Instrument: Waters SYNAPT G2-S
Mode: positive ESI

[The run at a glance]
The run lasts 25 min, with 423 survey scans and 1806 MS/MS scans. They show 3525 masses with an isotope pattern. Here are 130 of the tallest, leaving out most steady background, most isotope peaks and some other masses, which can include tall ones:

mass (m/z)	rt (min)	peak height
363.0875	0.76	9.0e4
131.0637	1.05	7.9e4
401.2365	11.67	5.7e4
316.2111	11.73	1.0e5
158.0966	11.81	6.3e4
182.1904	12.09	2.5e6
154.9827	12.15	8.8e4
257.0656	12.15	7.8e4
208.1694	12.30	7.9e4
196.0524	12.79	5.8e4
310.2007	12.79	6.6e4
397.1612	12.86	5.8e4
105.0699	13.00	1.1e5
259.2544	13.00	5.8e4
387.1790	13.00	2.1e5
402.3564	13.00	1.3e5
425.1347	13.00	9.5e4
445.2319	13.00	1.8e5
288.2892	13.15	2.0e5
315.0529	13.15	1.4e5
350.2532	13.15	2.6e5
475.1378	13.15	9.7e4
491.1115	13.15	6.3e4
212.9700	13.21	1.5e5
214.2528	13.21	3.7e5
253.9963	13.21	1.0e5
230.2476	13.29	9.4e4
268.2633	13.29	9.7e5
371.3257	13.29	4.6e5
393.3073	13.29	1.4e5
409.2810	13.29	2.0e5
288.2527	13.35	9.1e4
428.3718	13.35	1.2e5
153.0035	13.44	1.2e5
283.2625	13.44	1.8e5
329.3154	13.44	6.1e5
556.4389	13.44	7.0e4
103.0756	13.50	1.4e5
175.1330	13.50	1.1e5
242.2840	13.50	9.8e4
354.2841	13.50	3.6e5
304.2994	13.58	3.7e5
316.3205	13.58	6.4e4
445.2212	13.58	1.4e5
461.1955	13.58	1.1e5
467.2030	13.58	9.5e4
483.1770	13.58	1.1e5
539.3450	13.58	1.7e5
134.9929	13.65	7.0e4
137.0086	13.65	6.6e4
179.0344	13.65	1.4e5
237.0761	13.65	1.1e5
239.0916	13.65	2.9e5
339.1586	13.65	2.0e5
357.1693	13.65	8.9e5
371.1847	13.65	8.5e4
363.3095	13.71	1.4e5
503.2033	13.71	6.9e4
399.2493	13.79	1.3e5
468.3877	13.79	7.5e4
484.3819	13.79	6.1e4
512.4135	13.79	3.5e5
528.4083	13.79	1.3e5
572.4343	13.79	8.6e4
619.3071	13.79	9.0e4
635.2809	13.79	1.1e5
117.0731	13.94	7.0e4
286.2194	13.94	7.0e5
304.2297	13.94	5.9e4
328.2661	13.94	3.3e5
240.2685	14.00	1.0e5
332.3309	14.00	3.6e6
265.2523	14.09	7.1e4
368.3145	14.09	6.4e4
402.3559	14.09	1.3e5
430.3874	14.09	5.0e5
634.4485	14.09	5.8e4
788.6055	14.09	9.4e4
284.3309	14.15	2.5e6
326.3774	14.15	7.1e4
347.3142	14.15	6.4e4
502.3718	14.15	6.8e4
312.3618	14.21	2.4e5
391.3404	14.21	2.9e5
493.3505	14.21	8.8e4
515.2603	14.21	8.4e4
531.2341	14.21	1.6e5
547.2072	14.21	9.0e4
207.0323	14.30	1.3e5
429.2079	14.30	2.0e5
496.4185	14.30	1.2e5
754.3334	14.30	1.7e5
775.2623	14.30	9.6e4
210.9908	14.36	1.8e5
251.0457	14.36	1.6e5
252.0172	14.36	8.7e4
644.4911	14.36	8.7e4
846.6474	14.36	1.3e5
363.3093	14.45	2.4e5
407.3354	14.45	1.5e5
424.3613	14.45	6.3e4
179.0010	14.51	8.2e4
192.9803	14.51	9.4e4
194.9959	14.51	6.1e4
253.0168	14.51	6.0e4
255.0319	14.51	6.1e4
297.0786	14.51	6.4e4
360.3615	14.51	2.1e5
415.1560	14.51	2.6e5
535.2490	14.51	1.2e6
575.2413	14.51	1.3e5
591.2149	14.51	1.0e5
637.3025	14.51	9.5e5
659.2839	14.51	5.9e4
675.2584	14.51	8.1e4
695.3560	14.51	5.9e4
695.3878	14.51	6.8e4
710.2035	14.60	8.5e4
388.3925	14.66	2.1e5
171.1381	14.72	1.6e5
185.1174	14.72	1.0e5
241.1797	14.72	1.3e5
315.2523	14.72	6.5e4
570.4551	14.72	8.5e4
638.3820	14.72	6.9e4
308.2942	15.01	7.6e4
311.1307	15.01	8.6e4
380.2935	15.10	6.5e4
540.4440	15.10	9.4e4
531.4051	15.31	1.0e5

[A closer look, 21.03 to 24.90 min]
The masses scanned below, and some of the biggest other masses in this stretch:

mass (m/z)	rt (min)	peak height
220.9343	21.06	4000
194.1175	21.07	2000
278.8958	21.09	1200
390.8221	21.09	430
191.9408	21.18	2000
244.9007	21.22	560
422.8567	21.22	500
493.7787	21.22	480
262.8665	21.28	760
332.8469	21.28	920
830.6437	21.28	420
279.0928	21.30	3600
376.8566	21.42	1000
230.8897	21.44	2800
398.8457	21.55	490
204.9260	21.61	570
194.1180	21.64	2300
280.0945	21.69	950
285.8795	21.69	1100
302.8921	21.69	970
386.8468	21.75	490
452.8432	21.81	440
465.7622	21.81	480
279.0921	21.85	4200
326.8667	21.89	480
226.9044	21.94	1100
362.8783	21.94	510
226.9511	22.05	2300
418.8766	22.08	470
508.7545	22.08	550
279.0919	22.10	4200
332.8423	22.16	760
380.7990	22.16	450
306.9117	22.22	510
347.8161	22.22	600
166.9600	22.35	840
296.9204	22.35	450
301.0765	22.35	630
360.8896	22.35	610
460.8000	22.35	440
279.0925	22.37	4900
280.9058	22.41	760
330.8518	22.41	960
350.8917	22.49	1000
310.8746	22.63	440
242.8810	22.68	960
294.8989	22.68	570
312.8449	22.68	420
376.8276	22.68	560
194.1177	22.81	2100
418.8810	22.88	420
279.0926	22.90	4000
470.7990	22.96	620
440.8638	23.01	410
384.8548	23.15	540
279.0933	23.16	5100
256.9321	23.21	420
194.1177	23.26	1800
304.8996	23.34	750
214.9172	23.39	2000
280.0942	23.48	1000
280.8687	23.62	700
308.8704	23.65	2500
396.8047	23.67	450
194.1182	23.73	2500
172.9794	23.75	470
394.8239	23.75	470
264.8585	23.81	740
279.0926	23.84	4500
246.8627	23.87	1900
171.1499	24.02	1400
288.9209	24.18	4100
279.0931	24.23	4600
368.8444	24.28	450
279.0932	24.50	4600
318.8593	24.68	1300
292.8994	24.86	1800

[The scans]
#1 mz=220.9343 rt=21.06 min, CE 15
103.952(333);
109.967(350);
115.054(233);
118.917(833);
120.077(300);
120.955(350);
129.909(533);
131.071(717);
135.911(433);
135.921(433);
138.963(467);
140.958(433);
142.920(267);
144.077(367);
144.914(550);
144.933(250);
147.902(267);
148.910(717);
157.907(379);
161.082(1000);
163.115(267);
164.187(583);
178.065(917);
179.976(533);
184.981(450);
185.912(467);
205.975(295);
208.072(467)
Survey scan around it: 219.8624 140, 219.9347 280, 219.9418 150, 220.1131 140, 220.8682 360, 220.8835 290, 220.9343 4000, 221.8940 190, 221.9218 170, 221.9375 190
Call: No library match. No confident formula.

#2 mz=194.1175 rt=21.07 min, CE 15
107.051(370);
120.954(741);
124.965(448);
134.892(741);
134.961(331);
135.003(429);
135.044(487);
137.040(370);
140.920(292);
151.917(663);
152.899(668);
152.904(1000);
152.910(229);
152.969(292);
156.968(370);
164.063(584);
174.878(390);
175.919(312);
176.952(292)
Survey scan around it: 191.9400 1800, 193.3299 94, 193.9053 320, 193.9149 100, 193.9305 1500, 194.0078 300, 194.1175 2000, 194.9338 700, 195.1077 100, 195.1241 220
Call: Ion formula probably C11H16NO2+. Much of the strong signal is not assigned to this ion. The spectrum may be mixed.

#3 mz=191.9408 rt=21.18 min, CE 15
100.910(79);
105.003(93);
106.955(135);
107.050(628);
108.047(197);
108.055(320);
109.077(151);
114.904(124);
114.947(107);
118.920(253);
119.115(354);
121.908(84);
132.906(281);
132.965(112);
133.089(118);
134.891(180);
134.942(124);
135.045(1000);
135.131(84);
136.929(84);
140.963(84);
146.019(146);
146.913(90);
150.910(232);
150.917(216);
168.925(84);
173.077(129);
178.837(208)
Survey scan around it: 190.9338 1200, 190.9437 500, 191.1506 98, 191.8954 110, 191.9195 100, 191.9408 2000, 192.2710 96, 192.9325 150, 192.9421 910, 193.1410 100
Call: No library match. No confident formula.

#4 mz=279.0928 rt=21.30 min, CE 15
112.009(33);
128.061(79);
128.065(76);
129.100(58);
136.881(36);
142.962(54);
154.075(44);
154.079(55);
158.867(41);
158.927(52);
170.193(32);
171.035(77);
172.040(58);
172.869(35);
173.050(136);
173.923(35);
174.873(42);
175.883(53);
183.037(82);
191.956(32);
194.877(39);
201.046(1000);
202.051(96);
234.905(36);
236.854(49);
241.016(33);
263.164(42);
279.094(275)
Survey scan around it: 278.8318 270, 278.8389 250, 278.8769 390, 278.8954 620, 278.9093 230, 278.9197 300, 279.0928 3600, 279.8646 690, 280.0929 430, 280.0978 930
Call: [M+H]+ of C18H15OP; best candidate, uncertain: Triphenylphosphine oxide, O=P(c1ccccc1)(c1ccccc1)c1ccccc1.
Ranked candidates for C18H15OP [M+H]+:
Triphenylphosphine oxide, O=P(c1ccccc1)(c1ccccc1)c1ccccc1: 0.62
other: 0.38
Fragment ions:
m/z 279.094 C18H16OP+ (precursor)
m/z 201.046 C12H10OP+ loss of C6H6

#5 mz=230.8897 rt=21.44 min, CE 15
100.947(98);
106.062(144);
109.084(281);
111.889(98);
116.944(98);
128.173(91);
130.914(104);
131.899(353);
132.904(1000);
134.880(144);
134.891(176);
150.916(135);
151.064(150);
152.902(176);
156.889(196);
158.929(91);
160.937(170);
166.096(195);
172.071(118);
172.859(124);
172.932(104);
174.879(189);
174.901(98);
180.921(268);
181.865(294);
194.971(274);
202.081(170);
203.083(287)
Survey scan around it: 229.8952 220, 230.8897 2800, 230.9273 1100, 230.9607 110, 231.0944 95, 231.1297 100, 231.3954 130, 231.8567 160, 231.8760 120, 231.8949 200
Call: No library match. No confident formula. Mass differences fit C2H2O3 to 156.889.

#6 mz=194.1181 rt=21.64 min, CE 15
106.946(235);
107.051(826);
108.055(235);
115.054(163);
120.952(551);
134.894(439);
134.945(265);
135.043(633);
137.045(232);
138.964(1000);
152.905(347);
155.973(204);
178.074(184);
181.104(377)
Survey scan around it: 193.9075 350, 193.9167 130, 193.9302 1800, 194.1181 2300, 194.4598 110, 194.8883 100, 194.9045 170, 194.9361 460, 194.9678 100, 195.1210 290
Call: Ion formula probably C11H16NO2+. This spectrum alone may not be enough to confirm it. Much of the strong signal is not assigned to this ion. The spectrum may be mixed.

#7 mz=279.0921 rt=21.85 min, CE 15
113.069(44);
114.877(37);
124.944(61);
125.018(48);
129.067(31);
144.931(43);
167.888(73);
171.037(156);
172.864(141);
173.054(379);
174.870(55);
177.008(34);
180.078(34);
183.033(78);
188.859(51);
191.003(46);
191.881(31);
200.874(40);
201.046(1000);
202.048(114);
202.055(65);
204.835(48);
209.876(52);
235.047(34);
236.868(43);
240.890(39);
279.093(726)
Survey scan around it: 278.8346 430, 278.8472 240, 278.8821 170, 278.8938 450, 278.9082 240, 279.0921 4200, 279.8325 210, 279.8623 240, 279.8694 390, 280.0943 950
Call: [M+H]+ of C18H15OP; best candidate, uncertain: Triphenylphosphine oxide, O=P(c1ccccc1)(c1ccccc1)c1ccccc1.
Ranked candidates for C18H15OP [M+H]+:
Triphenylphosphine oxide, O=P(c1ccccc1)(c1ccccc1)c1ccccc1: 0.62
other: 0.38
Fragment ions:
m/z 279.093 C18H16OP+ (precursor)
m/z 201.046 C12H10OP+ loss of C6H6

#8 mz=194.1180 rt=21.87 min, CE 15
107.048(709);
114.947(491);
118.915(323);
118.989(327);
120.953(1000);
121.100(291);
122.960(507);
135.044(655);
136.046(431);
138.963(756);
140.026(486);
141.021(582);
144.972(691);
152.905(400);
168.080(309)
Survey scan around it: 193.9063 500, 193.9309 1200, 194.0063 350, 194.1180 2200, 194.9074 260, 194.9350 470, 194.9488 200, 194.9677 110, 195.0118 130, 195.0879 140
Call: Ion formula probably C11H16NO2+. This spectrum alone may not be enough to confirm it. Much of the strong signal is not assigned to this ion. The spectrum may be mixed.

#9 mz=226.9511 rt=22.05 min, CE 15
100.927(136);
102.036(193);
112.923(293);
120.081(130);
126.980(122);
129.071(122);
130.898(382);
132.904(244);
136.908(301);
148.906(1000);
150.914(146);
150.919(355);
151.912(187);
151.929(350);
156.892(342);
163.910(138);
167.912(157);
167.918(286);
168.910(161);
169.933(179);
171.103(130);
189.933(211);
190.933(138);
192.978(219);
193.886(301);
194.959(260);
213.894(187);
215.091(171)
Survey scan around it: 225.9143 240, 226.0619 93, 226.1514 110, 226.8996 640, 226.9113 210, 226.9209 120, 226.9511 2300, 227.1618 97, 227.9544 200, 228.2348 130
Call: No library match. No confident formula.

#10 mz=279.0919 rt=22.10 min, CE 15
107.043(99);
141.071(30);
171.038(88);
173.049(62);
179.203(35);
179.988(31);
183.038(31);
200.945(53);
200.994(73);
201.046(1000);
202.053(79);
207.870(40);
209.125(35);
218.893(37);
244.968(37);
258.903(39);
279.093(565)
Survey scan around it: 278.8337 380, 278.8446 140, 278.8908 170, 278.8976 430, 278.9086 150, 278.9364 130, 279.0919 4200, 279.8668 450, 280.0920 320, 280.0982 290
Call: [M+H]+ of C18H15OP; best candidate, uncertain: Triphenylphosphine oxide, O=P(c1ccccc1)(c1ccccc1)c1ccccc1.
Ranked candidates for C18H15OP [M+H]+:
Triphenylphosphine oxide, O=P(c1ccccc1)(c1ccccc1)c1ccccc1: 0.62
other: 0.38
Fragment ions:
m/z 279.093 C18H16OP+ (precursor)
m/z 201.046 C12H10OP+ loss of C6H6

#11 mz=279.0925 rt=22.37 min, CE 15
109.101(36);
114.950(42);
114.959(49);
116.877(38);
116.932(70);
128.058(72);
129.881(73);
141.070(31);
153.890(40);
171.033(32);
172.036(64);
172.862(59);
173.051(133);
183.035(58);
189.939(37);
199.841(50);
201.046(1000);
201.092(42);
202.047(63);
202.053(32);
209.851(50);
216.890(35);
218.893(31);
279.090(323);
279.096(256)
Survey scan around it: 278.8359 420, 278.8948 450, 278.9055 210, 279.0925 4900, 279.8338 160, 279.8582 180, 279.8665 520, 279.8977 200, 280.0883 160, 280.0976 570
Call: [M+H]+ of C18H15OP; best candidate, uncertain: Triphenylphosphine oxide, O=P(c1ccccc1)(c1ccccc1)c1ccccc1.
Ranked candidates for C18H15OP [M+H]+:
Triphenylphosphine oxide, O=P(c1ccccc1)(c1ccccc1)c1ccccc1: 0.62
other: 0.38
Fragment ions:
m/z 279.096 C18H16OP+ (precursor)
m/z 201.046 C12H10OP+ loss of C6H6

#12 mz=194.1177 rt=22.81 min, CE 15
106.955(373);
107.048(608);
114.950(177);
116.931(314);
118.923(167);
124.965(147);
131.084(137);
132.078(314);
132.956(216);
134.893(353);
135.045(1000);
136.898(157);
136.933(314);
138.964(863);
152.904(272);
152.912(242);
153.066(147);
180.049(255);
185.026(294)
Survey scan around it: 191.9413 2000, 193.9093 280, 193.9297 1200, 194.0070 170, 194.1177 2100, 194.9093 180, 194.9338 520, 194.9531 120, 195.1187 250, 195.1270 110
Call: Ion formula probably C11H16NO2+. This scan alone may not settle the call. Much of the strong signal is not assigned to this ion. The spectrum may be mixed.

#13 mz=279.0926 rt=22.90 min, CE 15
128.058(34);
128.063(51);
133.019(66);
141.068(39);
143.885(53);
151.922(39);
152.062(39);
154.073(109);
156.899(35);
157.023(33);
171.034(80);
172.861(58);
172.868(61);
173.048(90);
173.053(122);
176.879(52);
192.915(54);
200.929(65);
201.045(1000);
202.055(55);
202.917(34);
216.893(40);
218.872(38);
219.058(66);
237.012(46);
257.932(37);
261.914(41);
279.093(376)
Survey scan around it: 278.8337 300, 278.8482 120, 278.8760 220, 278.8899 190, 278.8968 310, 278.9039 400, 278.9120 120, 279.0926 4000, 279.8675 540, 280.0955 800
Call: The ion is C18H16OP+.

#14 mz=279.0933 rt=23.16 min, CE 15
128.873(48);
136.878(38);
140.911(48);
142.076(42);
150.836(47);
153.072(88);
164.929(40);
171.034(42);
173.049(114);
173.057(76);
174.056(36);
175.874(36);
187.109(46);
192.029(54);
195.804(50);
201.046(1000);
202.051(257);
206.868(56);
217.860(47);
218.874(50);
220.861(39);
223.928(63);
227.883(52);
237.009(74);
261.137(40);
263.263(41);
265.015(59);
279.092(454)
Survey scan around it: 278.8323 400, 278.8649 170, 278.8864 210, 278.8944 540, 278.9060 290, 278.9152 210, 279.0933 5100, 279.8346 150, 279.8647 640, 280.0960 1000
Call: [M+H]+ of C18H15OP; best candidate, uncertain: Triphenylphosphine oxide, O=P(c1ccccc1)(c1ccccc1)c1ccccc1. Class: Benzene and substituted derivatives.
Ranked candidates for C18H15OP [M+H]+:
Triphenylphosphine oxide, O=P(c1ccccc1)(c1ccccc1)c1ccccc1: 0.62
other: 0.38
Fragment ions:
m/z 279.092 C18H16OP+ (precursor)
m/z 201.046 C12H10OP+ loss of C6H6

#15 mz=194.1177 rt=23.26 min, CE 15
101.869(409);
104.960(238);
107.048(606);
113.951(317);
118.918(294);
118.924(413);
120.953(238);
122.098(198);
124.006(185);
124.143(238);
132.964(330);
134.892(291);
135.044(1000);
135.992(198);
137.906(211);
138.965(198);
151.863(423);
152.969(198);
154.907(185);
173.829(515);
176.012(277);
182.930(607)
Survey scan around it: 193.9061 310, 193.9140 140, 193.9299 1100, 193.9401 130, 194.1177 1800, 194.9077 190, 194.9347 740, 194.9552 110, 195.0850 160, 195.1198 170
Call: Ion formula probably C11H16NO2+. This scan alone may not settle the call. Much of the strong signal is not assigned to this ion. The spectrum may be mixed.

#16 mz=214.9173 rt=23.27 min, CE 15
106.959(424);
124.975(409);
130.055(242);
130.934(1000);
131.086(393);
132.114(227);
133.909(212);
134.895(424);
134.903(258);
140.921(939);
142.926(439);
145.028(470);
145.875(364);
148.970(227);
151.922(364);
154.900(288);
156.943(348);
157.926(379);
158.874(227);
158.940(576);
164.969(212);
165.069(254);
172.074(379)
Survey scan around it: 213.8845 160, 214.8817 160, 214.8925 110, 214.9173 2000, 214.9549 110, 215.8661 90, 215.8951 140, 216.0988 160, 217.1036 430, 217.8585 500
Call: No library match. No confident formula.

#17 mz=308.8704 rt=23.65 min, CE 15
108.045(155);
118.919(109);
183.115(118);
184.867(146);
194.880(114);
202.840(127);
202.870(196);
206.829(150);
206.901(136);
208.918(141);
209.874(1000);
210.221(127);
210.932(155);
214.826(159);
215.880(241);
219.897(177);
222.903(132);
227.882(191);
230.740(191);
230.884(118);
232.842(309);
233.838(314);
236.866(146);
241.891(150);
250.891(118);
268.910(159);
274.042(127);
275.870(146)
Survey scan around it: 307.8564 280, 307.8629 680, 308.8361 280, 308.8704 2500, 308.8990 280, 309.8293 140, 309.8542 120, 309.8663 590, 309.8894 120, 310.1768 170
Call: Ion formula probably C9H4BrKO3P+. Much of the strong signal is not assigned to this ion.

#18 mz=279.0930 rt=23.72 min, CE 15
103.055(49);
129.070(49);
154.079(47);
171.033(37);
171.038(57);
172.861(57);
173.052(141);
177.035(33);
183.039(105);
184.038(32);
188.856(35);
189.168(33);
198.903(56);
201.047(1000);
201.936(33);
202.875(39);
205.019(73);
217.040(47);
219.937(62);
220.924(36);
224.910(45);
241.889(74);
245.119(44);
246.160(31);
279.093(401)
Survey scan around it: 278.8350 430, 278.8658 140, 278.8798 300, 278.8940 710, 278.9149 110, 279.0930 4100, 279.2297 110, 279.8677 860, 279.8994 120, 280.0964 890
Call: [M+H]+ of C18H15OP; best candidate, uncertain: Triphenylphosphine oxide, O=P(c1ccccc1)(c1ccccc1)c1ccccc1.
Ranked candidates for C18H15OP [M+H]+:
Triphenylphosphine oxide, O=P(c1ccccc1)(c1ccccc1)c1ccccc1: 0.68
other: 0.32
Fragment ions:
m/z 279.093 C18H16OP+ (precursor)
m/z 201.047 C12H10OP+ loss of C6H6

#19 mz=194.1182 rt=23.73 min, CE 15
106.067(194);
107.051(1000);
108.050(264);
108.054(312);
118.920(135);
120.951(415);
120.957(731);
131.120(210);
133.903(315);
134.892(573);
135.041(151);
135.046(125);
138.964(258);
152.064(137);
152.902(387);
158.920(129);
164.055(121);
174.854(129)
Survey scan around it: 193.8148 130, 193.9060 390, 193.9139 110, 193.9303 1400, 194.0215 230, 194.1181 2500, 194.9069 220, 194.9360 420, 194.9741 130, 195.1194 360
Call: Ion formula probably C11H16NO2+. This spectrum alone may not be enough to confirm it. Much of the strong signal is not assigned to this ion. The spectrum may be mixed.

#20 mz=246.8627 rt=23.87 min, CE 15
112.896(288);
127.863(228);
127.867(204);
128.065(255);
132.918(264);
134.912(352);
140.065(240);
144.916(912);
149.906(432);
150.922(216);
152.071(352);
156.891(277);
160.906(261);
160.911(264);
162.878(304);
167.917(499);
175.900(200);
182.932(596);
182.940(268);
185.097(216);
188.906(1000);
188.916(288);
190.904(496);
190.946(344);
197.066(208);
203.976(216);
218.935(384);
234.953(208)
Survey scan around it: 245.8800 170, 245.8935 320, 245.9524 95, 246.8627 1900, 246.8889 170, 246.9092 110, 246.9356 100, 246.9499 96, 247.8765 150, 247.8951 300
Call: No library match. No confident formula.

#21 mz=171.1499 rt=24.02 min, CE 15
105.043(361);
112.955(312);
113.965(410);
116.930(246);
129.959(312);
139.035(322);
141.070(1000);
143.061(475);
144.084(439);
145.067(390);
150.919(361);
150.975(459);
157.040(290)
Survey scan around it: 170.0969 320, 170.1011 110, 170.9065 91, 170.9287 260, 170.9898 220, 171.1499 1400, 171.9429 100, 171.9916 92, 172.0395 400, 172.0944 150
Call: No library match. No confident formula.

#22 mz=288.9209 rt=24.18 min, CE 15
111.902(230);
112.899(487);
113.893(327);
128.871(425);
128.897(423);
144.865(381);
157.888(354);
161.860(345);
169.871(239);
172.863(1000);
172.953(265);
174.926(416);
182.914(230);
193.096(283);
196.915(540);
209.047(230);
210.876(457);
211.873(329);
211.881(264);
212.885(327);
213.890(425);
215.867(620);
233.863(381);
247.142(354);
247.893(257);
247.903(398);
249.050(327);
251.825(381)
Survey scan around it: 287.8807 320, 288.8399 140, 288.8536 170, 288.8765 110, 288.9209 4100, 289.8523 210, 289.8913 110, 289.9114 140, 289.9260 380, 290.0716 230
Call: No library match. No confident formula. Mass differences fit C2H5NO2 to 213.890, C6H6 to 210.876.

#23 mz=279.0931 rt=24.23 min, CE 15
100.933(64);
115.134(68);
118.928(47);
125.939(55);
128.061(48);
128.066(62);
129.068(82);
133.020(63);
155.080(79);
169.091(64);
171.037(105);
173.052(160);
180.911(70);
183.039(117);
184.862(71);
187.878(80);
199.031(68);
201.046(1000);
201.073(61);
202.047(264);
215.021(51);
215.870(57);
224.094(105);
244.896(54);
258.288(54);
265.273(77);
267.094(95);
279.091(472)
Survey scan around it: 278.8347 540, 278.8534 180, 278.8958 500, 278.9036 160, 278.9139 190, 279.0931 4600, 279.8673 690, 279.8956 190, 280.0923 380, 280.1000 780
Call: Likely Triphenylphosphine oxide, O=P(c1ccccc1)(c1ccccc1)c1ccccc1 (C18H15OP, [M+H]+).
Ranked candidates for C18H15OP [M+H]+:
Triphenylphosphine oxide, O=P(c1ccccc1)(c1ccccc1)c1ccccc1: 0.71
other: 0.29
Fragment ions:
m/z 279.091 C18H16OP+ (precursor)
m/z 201.046 C12H10OP+ loss of C6H6
m/z 199.031 C12H8OP+ loss of C6H8

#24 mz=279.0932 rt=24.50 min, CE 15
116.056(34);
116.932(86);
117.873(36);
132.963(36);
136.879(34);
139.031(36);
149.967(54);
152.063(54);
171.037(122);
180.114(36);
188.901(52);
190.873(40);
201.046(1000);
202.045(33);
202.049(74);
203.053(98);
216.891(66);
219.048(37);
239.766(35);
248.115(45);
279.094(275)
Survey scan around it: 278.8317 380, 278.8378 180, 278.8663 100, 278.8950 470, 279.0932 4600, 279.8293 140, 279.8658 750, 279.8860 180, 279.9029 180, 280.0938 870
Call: [M+H]+ of C18H15OP; best candidate, uncertain: Triphenylphosphine oxide, O=P(c1ccccc1)(c1ccccc1)c1ccccc1. Class: Benzene and substituted derivatives.
Ranked candidates for C18H15OP [M+H]+:
Triphenylphosphine oxide, O=P(c1ccccc1)(c1ccccc1)c1ccccc1: 0.62
other: 0.38
Fragment ions:
m/z 279.094 C18H16OP+ (precursor)
m/z 201.046 C12H10OP+ loss of C6H6

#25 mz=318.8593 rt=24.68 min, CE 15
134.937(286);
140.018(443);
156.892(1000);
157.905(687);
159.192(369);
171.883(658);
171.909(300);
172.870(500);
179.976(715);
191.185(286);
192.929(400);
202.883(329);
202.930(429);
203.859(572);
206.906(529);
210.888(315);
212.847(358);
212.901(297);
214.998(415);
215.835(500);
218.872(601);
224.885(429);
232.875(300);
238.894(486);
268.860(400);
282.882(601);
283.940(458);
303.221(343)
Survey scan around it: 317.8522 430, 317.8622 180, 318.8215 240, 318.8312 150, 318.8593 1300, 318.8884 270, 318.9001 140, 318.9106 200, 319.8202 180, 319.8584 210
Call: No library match. No confident formula. Mass differences fit HPO3 to 238.894. The spectrum may be mixed.

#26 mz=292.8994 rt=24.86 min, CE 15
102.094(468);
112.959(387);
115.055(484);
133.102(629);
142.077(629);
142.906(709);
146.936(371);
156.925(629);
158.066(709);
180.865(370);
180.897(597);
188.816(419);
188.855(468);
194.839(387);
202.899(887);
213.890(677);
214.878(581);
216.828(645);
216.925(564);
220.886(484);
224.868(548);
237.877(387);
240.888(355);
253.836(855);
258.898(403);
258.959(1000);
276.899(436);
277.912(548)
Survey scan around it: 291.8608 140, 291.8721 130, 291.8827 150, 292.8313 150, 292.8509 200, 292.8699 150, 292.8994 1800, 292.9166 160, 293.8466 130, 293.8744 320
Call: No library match. No confident formula.

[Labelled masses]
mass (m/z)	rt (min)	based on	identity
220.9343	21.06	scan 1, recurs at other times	no label (perhaps background, or a peak's tail)
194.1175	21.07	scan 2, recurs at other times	tentatively C11H16NO2+ (the spectrum may be mixed) (perhaps background, or a peak's tail)
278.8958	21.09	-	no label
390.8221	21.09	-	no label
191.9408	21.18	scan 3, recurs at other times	no label (perhaps background, or a peak's tail)
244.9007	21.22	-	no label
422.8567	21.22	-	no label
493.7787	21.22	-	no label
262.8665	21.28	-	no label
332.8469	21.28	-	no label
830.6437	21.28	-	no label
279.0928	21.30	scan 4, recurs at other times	tentatively Triphenylphosphine oxide, C18H15OP [M+H]+, usually a lab contaminant (perhaps background, or a peak's tail)
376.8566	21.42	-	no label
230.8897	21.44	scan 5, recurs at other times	no label (perhaps background, or a peak's tail)
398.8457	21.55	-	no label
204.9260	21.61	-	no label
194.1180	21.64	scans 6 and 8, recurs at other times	tentatively C11H16NO2+ (the spectrum may be mixed) (perhaps background, or a peak's tail)
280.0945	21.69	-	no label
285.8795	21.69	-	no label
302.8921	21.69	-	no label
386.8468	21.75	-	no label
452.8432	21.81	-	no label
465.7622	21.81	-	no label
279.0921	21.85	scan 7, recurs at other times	tentatively Triphenylphosphine oxide, C18H15OP [M+H]+, usually a lab contaminant (perhaps background, or a peak's tail)
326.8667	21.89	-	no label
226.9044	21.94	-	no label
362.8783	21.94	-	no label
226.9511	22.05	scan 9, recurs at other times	no label (perhaps background, or a peak's tail)
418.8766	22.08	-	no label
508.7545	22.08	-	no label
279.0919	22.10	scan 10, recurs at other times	tentatively Triphenylphosphine oxide, C18H15OP [M+H]+, usually a lab contaminant (perhaps background, or a peak's tail)
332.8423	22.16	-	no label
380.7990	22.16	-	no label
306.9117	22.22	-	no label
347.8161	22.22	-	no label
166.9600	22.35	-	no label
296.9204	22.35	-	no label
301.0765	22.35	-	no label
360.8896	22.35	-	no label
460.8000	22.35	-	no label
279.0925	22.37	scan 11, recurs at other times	tentatively Triphenylphosphine oxide, C18H15OP [M+H]+, usually a lab contaminant (perhaps background, or a peak's tail)
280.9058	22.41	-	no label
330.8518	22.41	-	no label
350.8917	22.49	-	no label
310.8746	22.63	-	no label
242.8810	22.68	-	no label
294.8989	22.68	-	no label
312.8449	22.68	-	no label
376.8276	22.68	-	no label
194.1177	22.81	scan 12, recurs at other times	tentatively C11H16NO2+ (the spectrum may be mixed) (perhaps background, or a peak's tail)
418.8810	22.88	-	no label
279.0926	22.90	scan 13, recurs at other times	probably C18H16OP+ (perhaps background, or a peak's tail)
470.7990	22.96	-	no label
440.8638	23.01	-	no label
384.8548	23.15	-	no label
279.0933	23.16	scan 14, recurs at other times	tentatively Triphenylphosphine oxide, C18H15OP [M+H]+, usually a lab contaminant (perhaps background, or a peak's tail)
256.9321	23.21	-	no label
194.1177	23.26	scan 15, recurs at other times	tentatively C11H16NO2+ (the spectrum may be mixed) (perhaps background, or a peak's tail)
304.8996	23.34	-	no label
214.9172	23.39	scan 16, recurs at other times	no label (perhaps background, or a peak's tail)
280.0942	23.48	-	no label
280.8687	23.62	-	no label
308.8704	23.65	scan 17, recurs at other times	tentatively C9H4BrKO3P+ (the spectrum may be mixed) (perhaps background, or a peak's tail)
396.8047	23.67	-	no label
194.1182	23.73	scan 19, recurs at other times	tentatively C11H16NO2+ (the spectrum may be mixed) (perhaps background, or a peak's tail)
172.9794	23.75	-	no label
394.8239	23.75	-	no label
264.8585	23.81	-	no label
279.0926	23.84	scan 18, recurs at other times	tentatively Triphenylphosphine oxide, C18H15OP [M+H]+, usually a lab contaminant (perhaps background, or a peak's tail)
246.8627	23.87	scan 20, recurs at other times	no label (perhaps background, or a peak's tail)
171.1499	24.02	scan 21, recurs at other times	no label (perhaps background, or a peak's tail)
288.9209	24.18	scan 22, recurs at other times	no label (perhaps background, or a peak's tail)
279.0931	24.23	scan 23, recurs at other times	likely Triphenylphosphine oxide, C18H15OP [M+H]+, usually a lab contaminant (perhaps background, or a peak's tail)
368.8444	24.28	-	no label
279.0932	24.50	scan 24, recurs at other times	tentatively Triphenylphosphine oxide, C18H15OP [M+H]+, usually a lab contaminant (perhaps background, or a peak's tail)
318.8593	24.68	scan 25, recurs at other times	no label (perhaps background, or a peak's tail)
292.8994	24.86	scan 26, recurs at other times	no label (perhaps background, or a peak's tail)